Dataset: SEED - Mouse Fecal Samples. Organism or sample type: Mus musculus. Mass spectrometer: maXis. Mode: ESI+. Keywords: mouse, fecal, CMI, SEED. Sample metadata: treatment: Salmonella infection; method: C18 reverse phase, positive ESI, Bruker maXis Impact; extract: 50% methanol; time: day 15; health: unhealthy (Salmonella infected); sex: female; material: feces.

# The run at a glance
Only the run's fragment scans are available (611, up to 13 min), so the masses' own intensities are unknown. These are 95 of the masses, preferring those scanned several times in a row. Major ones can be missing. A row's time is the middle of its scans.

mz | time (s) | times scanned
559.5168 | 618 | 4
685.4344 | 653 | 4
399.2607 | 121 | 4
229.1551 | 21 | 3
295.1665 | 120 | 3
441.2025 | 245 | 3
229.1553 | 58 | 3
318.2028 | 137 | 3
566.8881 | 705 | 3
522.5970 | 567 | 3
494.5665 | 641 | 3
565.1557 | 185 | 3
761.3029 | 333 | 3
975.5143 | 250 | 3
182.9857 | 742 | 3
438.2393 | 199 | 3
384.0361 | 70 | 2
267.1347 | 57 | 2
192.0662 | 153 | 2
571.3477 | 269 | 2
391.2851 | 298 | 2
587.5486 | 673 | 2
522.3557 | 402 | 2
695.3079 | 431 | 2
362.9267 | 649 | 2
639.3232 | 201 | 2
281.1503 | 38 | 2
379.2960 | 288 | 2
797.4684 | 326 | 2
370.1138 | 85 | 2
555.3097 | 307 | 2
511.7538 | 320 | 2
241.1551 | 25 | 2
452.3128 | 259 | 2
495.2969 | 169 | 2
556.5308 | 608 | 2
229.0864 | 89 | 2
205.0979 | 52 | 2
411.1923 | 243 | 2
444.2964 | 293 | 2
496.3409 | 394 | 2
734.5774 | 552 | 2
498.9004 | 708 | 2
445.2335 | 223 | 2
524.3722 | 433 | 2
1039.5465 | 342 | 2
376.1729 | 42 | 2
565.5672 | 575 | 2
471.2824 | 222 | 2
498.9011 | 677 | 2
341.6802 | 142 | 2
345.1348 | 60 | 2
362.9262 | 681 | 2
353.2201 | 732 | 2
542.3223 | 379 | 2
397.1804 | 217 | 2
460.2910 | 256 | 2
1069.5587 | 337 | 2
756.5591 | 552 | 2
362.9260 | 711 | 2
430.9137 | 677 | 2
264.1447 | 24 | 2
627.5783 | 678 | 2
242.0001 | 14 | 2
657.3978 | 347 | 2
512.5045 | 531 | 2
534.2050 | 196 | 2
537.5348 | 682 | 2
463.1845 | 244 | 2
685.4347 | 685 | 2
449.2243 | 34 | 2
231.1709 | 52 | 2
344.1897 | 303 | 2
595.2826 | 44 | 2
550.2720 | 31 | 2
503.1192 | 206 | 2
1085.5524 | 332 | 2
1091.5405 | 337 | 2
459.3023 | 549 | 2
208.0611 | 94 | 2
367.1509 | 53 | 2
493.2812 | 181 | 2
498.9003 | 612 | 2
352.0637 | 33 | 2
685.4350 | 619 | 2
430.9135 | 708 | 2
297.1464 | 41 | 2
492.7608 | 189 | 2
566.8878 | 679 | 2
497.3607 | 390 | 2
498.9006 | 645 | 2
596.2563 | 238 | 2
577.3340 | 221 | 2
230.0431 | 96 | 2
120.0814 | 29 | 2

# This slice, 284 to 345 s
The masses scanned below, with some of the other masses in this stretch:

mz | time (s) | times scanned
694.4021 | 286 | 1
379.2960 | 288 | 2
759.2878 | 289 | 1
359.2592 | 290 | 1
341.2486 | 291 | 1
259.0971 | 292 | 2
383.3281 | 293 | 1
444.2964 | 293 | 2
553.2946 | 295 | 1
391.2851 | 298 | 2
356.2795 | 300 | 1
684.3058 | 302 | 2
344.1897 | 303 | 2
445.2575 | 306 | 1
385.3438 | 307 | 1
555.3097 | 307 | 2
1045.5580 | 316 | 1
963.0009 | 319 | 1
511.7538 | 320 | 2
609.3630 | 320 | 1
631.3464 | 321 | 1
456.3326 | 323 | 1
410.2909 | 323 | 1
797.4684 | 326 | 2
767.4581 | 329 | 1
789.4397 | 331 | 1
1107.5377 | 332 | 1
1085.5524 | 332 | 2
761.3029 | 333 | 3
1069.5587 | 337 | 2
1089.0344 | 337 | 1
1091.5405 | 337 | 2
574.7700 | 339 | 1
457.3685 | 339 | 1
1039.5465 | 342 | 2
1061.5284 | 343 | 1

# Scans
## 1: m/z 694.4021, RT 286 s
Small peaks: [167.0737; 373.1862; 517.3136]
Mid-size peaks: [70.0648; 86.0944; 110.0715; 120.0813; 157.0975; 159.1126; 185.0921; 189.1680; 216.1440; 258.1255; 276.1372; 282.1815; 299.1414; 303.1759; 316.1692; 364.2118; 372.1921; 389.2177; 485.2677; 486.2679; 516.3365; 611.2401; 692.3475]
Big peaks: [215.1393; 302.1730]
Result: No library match. Formula: undetermined. Fragments with one fitting formula: 120.0813 C8H10N+, 110.0715 C5H8N3+, 70.0648 C4H8N+.

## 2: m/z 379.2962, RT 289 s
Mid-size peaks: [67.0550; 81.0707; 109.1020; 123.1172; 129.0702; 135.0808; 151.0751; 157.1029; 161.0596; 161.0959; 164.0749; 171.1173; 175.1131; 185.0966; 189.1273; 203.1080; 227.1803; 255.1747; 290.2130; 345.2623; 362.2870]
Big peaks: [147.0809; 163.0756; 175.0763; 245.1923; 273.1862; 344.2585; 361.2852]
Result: Fragments: 361.2852 C22H37N2O2+, 344.2585 C22H34NO2+. Ion formula probably C22H39N2O3+.

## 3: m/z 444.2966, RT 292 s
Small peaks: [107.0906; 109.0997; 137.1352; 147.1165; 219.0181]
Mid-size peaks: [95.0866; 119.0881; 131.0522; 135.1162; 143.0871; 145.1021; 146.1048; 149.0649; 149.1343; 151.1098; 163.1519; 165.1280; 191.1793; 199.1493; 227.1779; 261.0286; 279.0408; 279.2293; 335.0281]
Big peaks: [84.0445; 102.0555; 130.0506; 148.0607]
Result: Assigned product ions: 148.0607 C5H10NO4+, 130.0506 C5H8NO3+, 102.0555 C4H8NO2+, 84.0445 C4H6NO+. [M+H]+ of C23H41NO7; a weak lead is 2-(17-carboxyheptadecanoylamino)pentanedioic acid, O=C(O)CCCCCCCCCCCCCCCCC(=O)NC(CCC(=O)O)C(=O)O or something close to it.
Structure candidates for C23H41NO7 [M+H]+, most likely first:
0.17 2-(17-carboxyheptadecanoylamino)pentanedioic acid, O=C(O)CCCCCCCCCCCCCCCCC(=O)NC(CCC(=O)O)C(=O)O
0.05 O=C(O)CCC(NC(=O)CCCCCCCC1OC1CCCCCCCCO)C(=O)O (in silico)
0.04 CCCCCCC(O)CC1OC1CCCCCCCC(=O)NC(CCC(=O)O)C(=O)O (in silico)
0.74 none of these

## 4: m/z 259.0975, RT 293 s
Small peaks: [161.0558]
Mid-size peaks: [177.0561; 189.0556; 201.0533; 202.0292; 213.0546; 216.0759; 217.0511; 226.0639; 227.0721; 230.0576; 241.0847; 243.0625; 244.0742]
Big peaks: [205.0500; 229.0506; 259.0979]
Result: Fragment formulas: 229.0506 C13H9O4+, 227.0721 C14H11O3+, 217.0511 C12H9O4+, 213.0546 C13H9O3+, 205.0500 C11H9O4+, 189.0556 C11H9O3+. Likely formula C15H14O4 ([M+H]+, ion C15H15O4+).
Structure candidates for C15H14O4 [M+H]+, most likely first:
0.24 Xanthoxyletin, COc1c2c(cc3oc(=O)ccc13)OC(C)(C)C=C2
0.07 5-Methoxyseselin, COc1cc2c(c3oc(=O)ccc13)C=CC(C)(C)O2
0.69 none of these

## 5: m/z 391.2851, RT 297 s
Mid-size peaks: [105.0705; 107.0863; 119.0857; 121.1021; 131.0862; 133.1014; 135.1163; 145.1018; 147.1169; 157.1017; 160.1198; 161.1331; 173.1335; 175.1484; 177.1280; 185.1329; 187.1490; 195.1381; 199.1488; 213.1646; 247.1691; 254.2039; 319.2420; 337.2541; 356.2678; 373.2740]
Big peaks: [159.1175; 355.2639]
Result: Likely formula C24H40O5 ([M+H-H2O]+, ion C24H39O4+).
Structure candidates, most likely first:
0.16 3alpha,12alpha-Dihydroxy-5beta-chol-8-en-24-oic Acid, CC(CCC(=O)O)C1CCC2C3=C(CC(O)C21C)C1(C)CCC(O)CC1CC3 as [M+H]+
0.10 cholic acid, CC(CCC(=O)O)C1CCC2C3C(O)CC4CC(O)CCC4(C)C3CC(O)C12C as [M+H-H2O]+
0.03 avicholic acid, CC(CCC(=O)O)C1C(O)CC2C3C(O)CC4CC(O)CCC4(C)C3CCC21C as [M+H-H2O]+
0.71 none of these

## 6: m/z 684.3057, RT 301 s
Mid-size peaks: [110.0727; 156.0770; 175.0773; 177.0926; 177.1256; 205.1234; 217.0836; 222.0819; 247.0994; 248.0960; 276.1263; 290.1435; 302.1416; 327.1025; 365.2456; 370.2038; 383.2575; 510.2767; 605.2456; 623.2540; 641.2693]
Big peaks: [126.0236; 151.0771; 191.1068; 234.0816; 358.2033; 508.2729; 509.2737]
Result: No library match. Formula: undetermined. Neutral losses: C6H8O6 to 508.2729. Fragments with one fitting formula: 156.0770 C6H10N3O2+.

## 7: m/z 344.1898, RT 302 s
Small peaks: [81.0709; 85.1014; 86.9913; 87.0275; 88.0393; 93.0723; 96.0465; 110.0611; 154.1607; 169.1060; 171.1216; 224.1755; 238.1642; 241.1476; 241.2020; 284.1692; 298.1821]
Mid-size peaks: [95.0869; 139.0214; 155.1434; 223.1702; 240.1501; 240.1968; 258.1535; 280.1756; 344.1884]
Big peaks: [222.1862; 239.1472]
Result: Ion formula probably C17H30NO4S+.

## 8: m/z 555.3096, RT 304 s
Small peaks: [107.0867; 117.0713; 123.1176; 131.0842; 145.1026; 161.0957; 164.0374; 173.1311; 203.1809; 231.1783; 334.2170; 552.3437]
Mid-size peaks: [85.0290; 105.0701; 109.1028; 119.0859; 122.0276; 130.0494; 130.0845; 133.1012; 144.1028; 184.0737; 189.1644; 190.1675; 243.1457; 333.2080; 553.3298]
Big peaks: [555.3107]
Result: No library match. Formula: undetermined. Fragments with one fitting formula: 144.1028 C7H14NO2+, 133.1012 C10H13+, 119.0859 C9H11+, 105.0701 C8H9+, 85.0290 C4H5O2+.

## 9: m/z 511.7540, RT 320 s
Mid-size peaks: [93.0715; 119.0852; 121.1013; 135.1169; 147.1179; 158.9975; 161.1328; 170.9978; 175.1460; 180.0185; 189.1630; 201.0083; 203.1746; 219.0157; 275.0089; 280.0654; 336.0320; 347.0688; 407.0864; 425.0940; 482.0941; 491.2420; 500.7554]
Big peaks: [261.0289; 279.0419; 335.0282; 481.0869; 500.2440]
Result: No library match. Formula: undetermined. Fragments with one fitting formula: 161.1328 C12H17+, 147.1179 C11H15+, 135.1169 C10H15+, 121.1013 C9H13+, 119.0852 C9H11+.

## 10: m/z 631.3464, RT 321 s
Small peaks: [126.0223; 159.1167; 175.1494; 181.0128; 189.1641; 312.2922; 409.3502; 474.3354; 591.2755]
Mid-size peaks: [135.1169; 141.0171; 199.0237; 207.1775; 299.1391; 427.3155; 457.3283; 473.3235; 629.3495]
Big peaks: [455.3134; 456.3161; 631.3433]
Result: Likely formula C33H52O10 ([M+Na]+, ion C33H52NaO10+). This ion alone may not settle the call.

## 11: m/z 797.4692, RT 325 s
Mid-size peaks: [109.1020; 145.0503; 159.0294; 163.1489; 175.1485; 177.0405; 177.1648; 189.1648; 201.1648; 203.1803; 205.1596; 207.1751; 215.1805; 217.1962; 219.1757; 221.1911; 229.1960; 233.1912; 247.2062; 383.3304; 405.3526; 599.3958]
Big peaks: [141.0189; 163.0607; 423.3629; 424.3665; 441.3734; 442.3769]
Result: [M+H]+ of C42H68O14; a weak lead is Soyasaponin III, CC1(C)CC(O)C2(C)CCC3(C)C(=CCC4C5(C)CCC(OC6OC(C(=O)O)C(O)C(O)C6OC6OC(CO)C(O)C(O)C6O)C(C)(CO)C5CCC43C)C2C1 or something close to it.

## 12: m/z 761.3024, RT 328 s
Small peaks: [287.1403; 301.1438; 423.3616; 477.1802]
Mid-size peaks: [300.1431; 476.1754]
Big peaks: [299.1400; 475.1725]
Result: Peaks explained: 475.1725 C23H27N2O9+, 299.1400 C17H19N2O3+. [M+H]+ of C39H44N4O12; a weak lead is Bilirubin glucuronide, C=CC1=C(C)C(=Cc2[nH]c(Cc3[nH]c(C=C4NC(=O)C(C)=C4C=C)c(C)c3CCC(=O)O)c(CCC(=O)OC3OC(C(=O)O)C(O)C(O)C3O)c2C)NC1=O or something close to it.
Structure candidates for C39H44N4O12 [M+H]+, most likely first:
0.23 Bilirubin glucuronide, C=CC1=C(C)C(=Cc2[nH]c(Cc3[nH]c(C=C4NC(=O)C(C)=C4C=C)c(C)c3CCC(=O)O)c(CCC(=O)OC3OC(C(=O)O)C(O)C(O)C3O)c2C)NC1=O
0.21 mono(glucosyluronic acid)bilirubin, C=CC1=C(C)C(=Cc2[nH]c(Cc3[nH]c(C=C4NC(=O)C(C)=C4C=C)c(C)c3CCC(=O)OC3OC(C(=O)O)C(O)C(O)C3O)c(CCC(=O)O)c2C)NC1=O
0.03 C=CC1=C(C)C(=Cc2[nH]c(Cc3[nH]c(C=C4NC(=O)C(C)=C4C=C)c(C)c3CCC(=O)O)c(CCC(=O)OC3C(O)C(O)OC(C(=O)O)C3O)c2C)NC1=O
0.03 C=CC1=C(C)C(=Cc2[nH]c(Cc3[nH]c(C=C4NC(=O)C(C)=C4C=C)c(C)c3CCC(=O)O)c(CCC(=O)OC3C(O)OC(C(=O)O)C(O)C3O)c2C)NC1=O
0.50 none of these

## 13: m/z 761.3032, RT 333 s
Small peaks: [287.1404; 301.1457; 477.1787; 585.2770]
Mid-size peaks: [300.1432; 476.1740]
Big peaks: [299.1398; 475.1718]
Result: [M+H]+ of C39H44N4O12; a weak lead is Bilirubin glucuronide, C=CC1=C(C)C(=Cc2[nH]c(Cc3[nH]c(C=C4NC(=O)C(C)=C4C=C)c(C)c3CCC(=O)O)c(CCC(=O)OC3OC(C(=O)O)C(O)C(O)C3O)c2C)NC1=O or something close to it. Class: Tetrapyrroles and derivatives.
Structure candidates for C39H44N4O12 [M+H]+, most likely first:
0.23 Bilirubin glucuronide, C=CC1=C(C)C(=Cc2[nH]c(Cc3[nH]c(C=C4NC(=O)C(C)=C4C=C)c(C)c3CCC(=O)O)c(CCC(=O)OC3OC(C(=O)O)C(O)C(O)C3O)c2C)NC1=O
0.21 mono(glucosyluronic acid)bilirubin, C=CC1=C(C)C(=Cc2[nH]c(Cc3[nH]c(C=C4NC(=O)C(C)=C4C=C)c(C)c3CCC(=O)OC3OC(C(=O)O)C(O)C(O)C3O)c(CCC(=O)O)c2C)NC1=O
0.03 C=CC1=C(C)C(=Cc2[nH]c(Cc3[nH]c(C=C4NC(=O)C(C)=C4C=C)c(C)c3CCC(=O)O)c(CCC(=O)OC3C(O)C(O)OC(C(=O)O)C3O)c2C)NC1=O
0.03 C=CC1=C(C)C(=Cc2[nH]c(Cc3[nH]c(C=C4NC(=O)C(C)=C4C=C)c(C)c3CCC(=O)O)c(CCC(=O)OC3C(O)OC(C(=O)O)C(O)C3O)c2C)NC1=O
0.50 none of these

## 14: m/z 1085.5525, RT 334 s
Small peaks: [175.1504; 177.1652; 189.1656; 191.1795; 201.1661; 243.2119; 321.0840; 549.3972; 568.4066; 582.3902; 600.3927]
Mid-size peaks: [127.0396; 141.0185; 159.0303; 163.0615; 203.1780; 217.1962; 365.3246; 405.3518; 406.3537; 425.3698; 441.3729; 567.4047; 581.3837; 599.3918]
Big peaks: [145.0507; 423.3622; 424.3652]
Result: Likely CC1=C(O)C(=O)CC(OC2CC(C)(C)CC3C4=CCC5C6(C)CCC(OC7OC(C(=O)O)C(O)C(O)C7OC7OC(CO)C(O)C(O)C7OC7OC(CO)C(O)C(O)C7O)C(C)(CO)C6CCC5(C)C4(C)CCC23C)O1 or a close isomer (C54H84O22, [M+H]+).

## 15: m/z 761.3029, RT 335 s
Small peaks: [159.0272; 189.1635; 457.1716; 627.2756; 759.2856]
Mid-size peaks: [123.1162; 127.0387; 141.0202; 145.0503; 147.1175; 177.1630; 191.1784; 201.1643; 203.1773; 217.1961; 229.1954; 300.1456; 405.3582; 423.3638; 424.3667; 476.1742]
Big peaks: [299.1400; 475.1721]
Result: Fragment formulas: 475.1721 C23H27N2O9+, 299.1400 C17H19N2O3+. [M+H]+ of C39H44N4O12; a weak lead is Bilirubin glucuronide, C=CC1=C(C)C(=Cc2[nH]c(Cc3[nH]c(C=C4NC(=O)C(C)=C4C=C)c(C)c3CCC(=O)O)c(CCC(=O)OC3OC(C(=O)O)C(O)C(O)C3O)c2C)NC1=O or something close to it. Class: Tetrapyrroles and derivatives.
Structure candidates for C39H44N4O12 [M+H]+, most likely first:
0.22 Bilirubin glucuronide, C=CC1=C(C)C(=Cc2[nH]c(Cc3[nH]c(C=C4NC(=O)C(C)=C4C=C)c(C)c3CCC(=O)O)c(CCC(=O)OC3OC(C(=O)O)C(O)C(O)C3O)c2C)NC1=O
0.21 mono(glucosyluronic acid)bilirubin, C=CC1=C(C)C(=Cc2[nH]c(Cc3[nH]c(C=C4NC(=O)C(C)=C4C=C)c(C)c3CCC(=O)OC3OC(C(=O)O)C(O)C(O)C3O)c(CCC(=O)O)c2C)NC1=O
0.03 C=CC1=C(C)C(=Cc2[nH]c(Cc3[nH]c(C=C4NC(=O)C(C)=C4C=C)c(C)c3CCC(=O)O)c(CCC(=O)OC3C(O)C(O)OC(C(=O)O)C3O)c2C)NC1=O
0.03 C=CC1=C(C)C(=Cc2[nH]c(Cc3[nH]c(C=C4NC(=O)C(C)=C4C=C)c(C)c3CCC(=O)O)c(CCC(=O)OC3C(O)OC(C(=O)O)C(O)C3O)c2C)NC1=O
0.51 none of these

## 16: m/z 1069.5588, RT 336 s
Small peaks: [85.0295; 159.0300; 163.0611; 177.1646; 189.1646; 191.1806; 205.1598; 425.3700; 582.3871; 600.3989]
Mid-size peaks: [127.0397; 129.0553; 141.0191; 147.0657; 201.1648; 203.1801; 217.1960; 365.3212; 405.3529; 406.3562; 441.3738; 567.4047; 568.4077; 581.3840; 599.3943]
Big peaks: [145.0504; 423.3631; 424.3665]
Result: Likely Soyasaponin bg, CC1=C(O)C(=O)CC(OC2CC(C)(C)CC3C4=CCC5C6(C)CCC(OC7OC(C(=O)O)C(O)C(O)C7OC7OC(CO)C(O)C(O)C7OC7OC(C)C(O)C(O)C7O)C(C)(CO)C6CCC5(C)C4(C)CCC23C)O1 or a close isomer (C54H84O21, [M+H]+).

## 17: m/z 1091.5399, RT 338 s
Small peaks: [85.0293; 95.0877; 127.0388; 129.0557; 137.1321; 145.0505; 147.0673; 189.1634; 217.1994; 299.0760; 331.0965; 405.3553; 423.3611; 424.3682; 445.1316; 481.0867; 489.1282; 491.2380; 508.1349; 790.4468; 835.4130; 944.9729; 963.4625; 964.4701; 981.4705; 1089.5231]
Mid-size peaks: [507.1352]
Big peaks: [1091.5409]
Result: Comes out with scan 16, and the two masses fit one molecule, C54H84O21, as [M+H]+ there and [M+Na]+ here. Fragments: 423.3611 C28H48NaO+, 145.0505 C6H9O4+, 127.0388 C6H7O3+, 85.0293 C4H5O2+. Likely Soyasaponin bg, CC1=C(O)C(=O)CC(OC2CC(C)(C)CC3C4=CCC5C6(C)CCC(OC7OC(C(=O)O)C(O)C(O)C7OC7OC(CO)C(O)C(O)C7OC7OC(C)C(O)C(O)C7O)C(C)(CO)C6CCC5(C)C4(C)CCC23C)O1 or a close isomer (C54H84O21, [M+Na]+).

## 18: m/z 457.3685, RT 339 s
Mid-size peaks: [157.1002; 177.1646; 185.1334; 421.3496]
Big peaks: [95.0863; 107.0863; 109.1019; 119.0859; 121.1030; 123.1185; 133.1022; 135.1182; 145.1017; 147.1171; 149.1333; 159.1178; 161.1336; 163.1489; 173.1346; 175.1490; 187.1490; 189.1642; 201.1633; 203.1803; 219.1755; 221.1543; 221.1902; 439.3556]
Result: Fragments: 175.1490 C13H19+, 163.1489 C12H19+, 161.1336 C12H17+, 95.0863 C7H11+. Likely formula C30H48O3 ([M+H]+, ion C30H49O3+). Class: Prenol lipids.

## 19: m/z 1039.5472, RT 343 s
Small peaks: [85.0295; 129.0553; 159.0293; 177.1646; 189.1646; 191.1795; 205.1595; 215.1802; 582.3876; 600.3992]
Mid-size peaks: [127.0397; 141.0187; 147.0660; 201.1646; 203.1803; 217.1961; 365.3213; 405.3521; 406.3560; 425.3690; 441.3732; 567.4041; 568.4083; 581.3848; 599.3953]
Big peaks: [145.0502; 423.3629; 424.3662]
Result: Likely 3-Rha(1-2)Ara(1-2)GluA-22-DDMP Soyasaponenol B (NMR), CC1=C(O)C(=O)CC(OC2CC(C)(C)CC3C4=CCC5C6(C)CCC(OC7OC(C(=O)O)C(O)C(O)C7OC7OCC(O)C(O)C7OC7OC(C)C(O)C(O)C7O)C(C)(CO)C6CCC5(C)C4(C)CCC23C)O1 or a close isomer (C53H82O20, [M+H]+).

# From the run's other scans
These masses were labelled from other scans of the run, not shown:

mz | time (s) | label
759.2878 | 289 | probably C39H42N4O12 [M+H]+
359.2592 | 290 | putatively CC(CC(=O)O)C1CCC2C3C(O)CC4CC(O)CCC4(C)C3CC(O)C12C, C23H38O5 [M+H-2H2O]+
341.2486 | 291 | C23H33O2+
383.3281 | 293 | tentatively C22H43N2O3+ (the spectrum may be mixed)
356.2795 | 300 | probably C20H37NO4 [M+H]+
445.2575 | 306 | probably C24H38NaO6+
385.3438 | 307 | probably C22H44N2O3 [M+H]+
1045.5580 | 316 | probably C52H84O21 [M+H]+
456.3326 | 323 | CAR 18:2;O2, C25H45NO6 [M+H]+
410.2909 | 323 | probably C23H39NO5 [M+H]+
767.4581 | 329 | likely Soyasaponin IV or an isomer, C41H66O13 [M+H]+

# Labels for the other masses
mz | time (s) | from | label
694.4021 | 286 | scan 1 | unknown
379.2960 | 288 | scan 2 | tentatively C22H39N2O3+
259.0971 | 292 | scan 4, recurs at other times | probably C15H14O4 [M+H]+ (perhaps background, or a peak's tail)
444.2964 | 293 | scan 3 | tentatively 2-(17-carboxyheptadecanoylamino)pentanedioic acid or an isomer, C23H41NO7 [M+H]+
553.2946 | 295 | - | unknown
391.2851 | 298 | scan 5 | probably C24H40O5 [M+H-H2O]+
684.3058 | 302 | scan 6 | unknown
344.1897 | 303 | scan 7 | tentatively C17H30NO4S+
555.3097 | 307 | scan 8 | unknown
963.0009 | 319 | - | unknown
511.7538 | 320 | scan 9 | unknown
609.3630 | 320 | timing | probably [M+H]+ of the molecule that gives 631.3464 (C33H52O10)
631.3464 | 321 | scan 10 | probably C33H52O10 [M+Na]+
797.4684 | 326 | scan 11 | tentatively Soyasaponin III or an isomer, C42H68O14 [M+H]+
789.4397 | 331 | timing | probably [M+Na]+ of the molecule that gives 767.4581 (likely Soyasaponin IV or an isomer)
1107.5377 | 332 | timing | probably [M+Na]+ of the molecule that gives 1085.5524 (C54H84O22)
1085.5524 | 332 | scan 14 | likely CC1=C(O)C(=O)CC(OC2CC(C)(C)CC3C4=CCC5C6(C)CCC(OC7OC(C(=O)O)C(O)C(O)C7OC7OC(CO)C(O)C(O)C7OC7OC(CO)C(O)C(O)C7O)C(C)(CO)C6CCC5(C)C4(C)CCC23C)O1 or an isomer, C54H84O22 [M+H]+
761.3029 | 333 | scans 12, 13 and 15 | tentatively Bilirubin glucuronide or an isomer, C39H44N4O12 [M+H]+
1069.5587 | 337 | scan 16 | likely Soyasaponin bg or an isomer, C54H84O21 [M+H]+
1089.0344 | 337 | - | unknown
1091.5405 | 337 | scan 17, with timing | probably [M+Na]+ of the molecule that gives 1069.5587 (likely Soyasaponin bg or an isomer)
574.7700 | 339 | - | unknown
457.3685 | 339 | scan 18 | probably C30H48O3 [M+H]+
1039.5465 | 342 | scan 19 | likely 3-Rha(1-2)Ara(1-2)GluA-22-DDMP Soyasaponenol B (NMR) or an isomer, C53H82O20 [M+H]+
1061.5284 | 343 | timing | probably [M+Na]+ of the molecule that gives 1039.5465 (C53H82O20)

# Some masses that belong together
- At 321 s, 2 masses probably come from one molecule, C33H52O10: 631.3464 [M+Na]+ and 609.3630 [M+H]+.
- At 329 s, 2 masses probably come from one molecule, likely Soyasaponin IV or an isomer (C41H66O13): 767.4581 [M+H]+ and 789.4397 [M+Na]+.
- At 332 s, 2 masses probably come from one molecule, likely CC1=C(O)C(=O)CC(OC2CC(C)(C)CC3C4=CCC5C6(C)CCC(OC7OC(C(=O)O)C(O)C(O)C7OC7OC(CO)C(O)C(O)C7OC7OC(CO)C(O)C(O)C7O)C(C)(CO)C6CCC5(C)C4(C)CCC23C)O1 or an isomer (C54H84O22): 1085.5524 [M+H]+ and 1107.5377 [M+Na]+.
- At 337 s, 2 masses probably come from one molecule, likely Soyasaponin bg or an isomer (C54H84O21): 1069.5587 [M+H]+ and 1091.5405 [M+Na]+.
- At 342 s, 2 masses probably come from one molecule, likely 3-Rha(1-2)Ara(1-2)GluA-22-DDMP Soyasaponenol B (NMR) or an isomer (C53H82O20): 1039.5465 [M+H]+ and 1061.5284 [M+Na]+.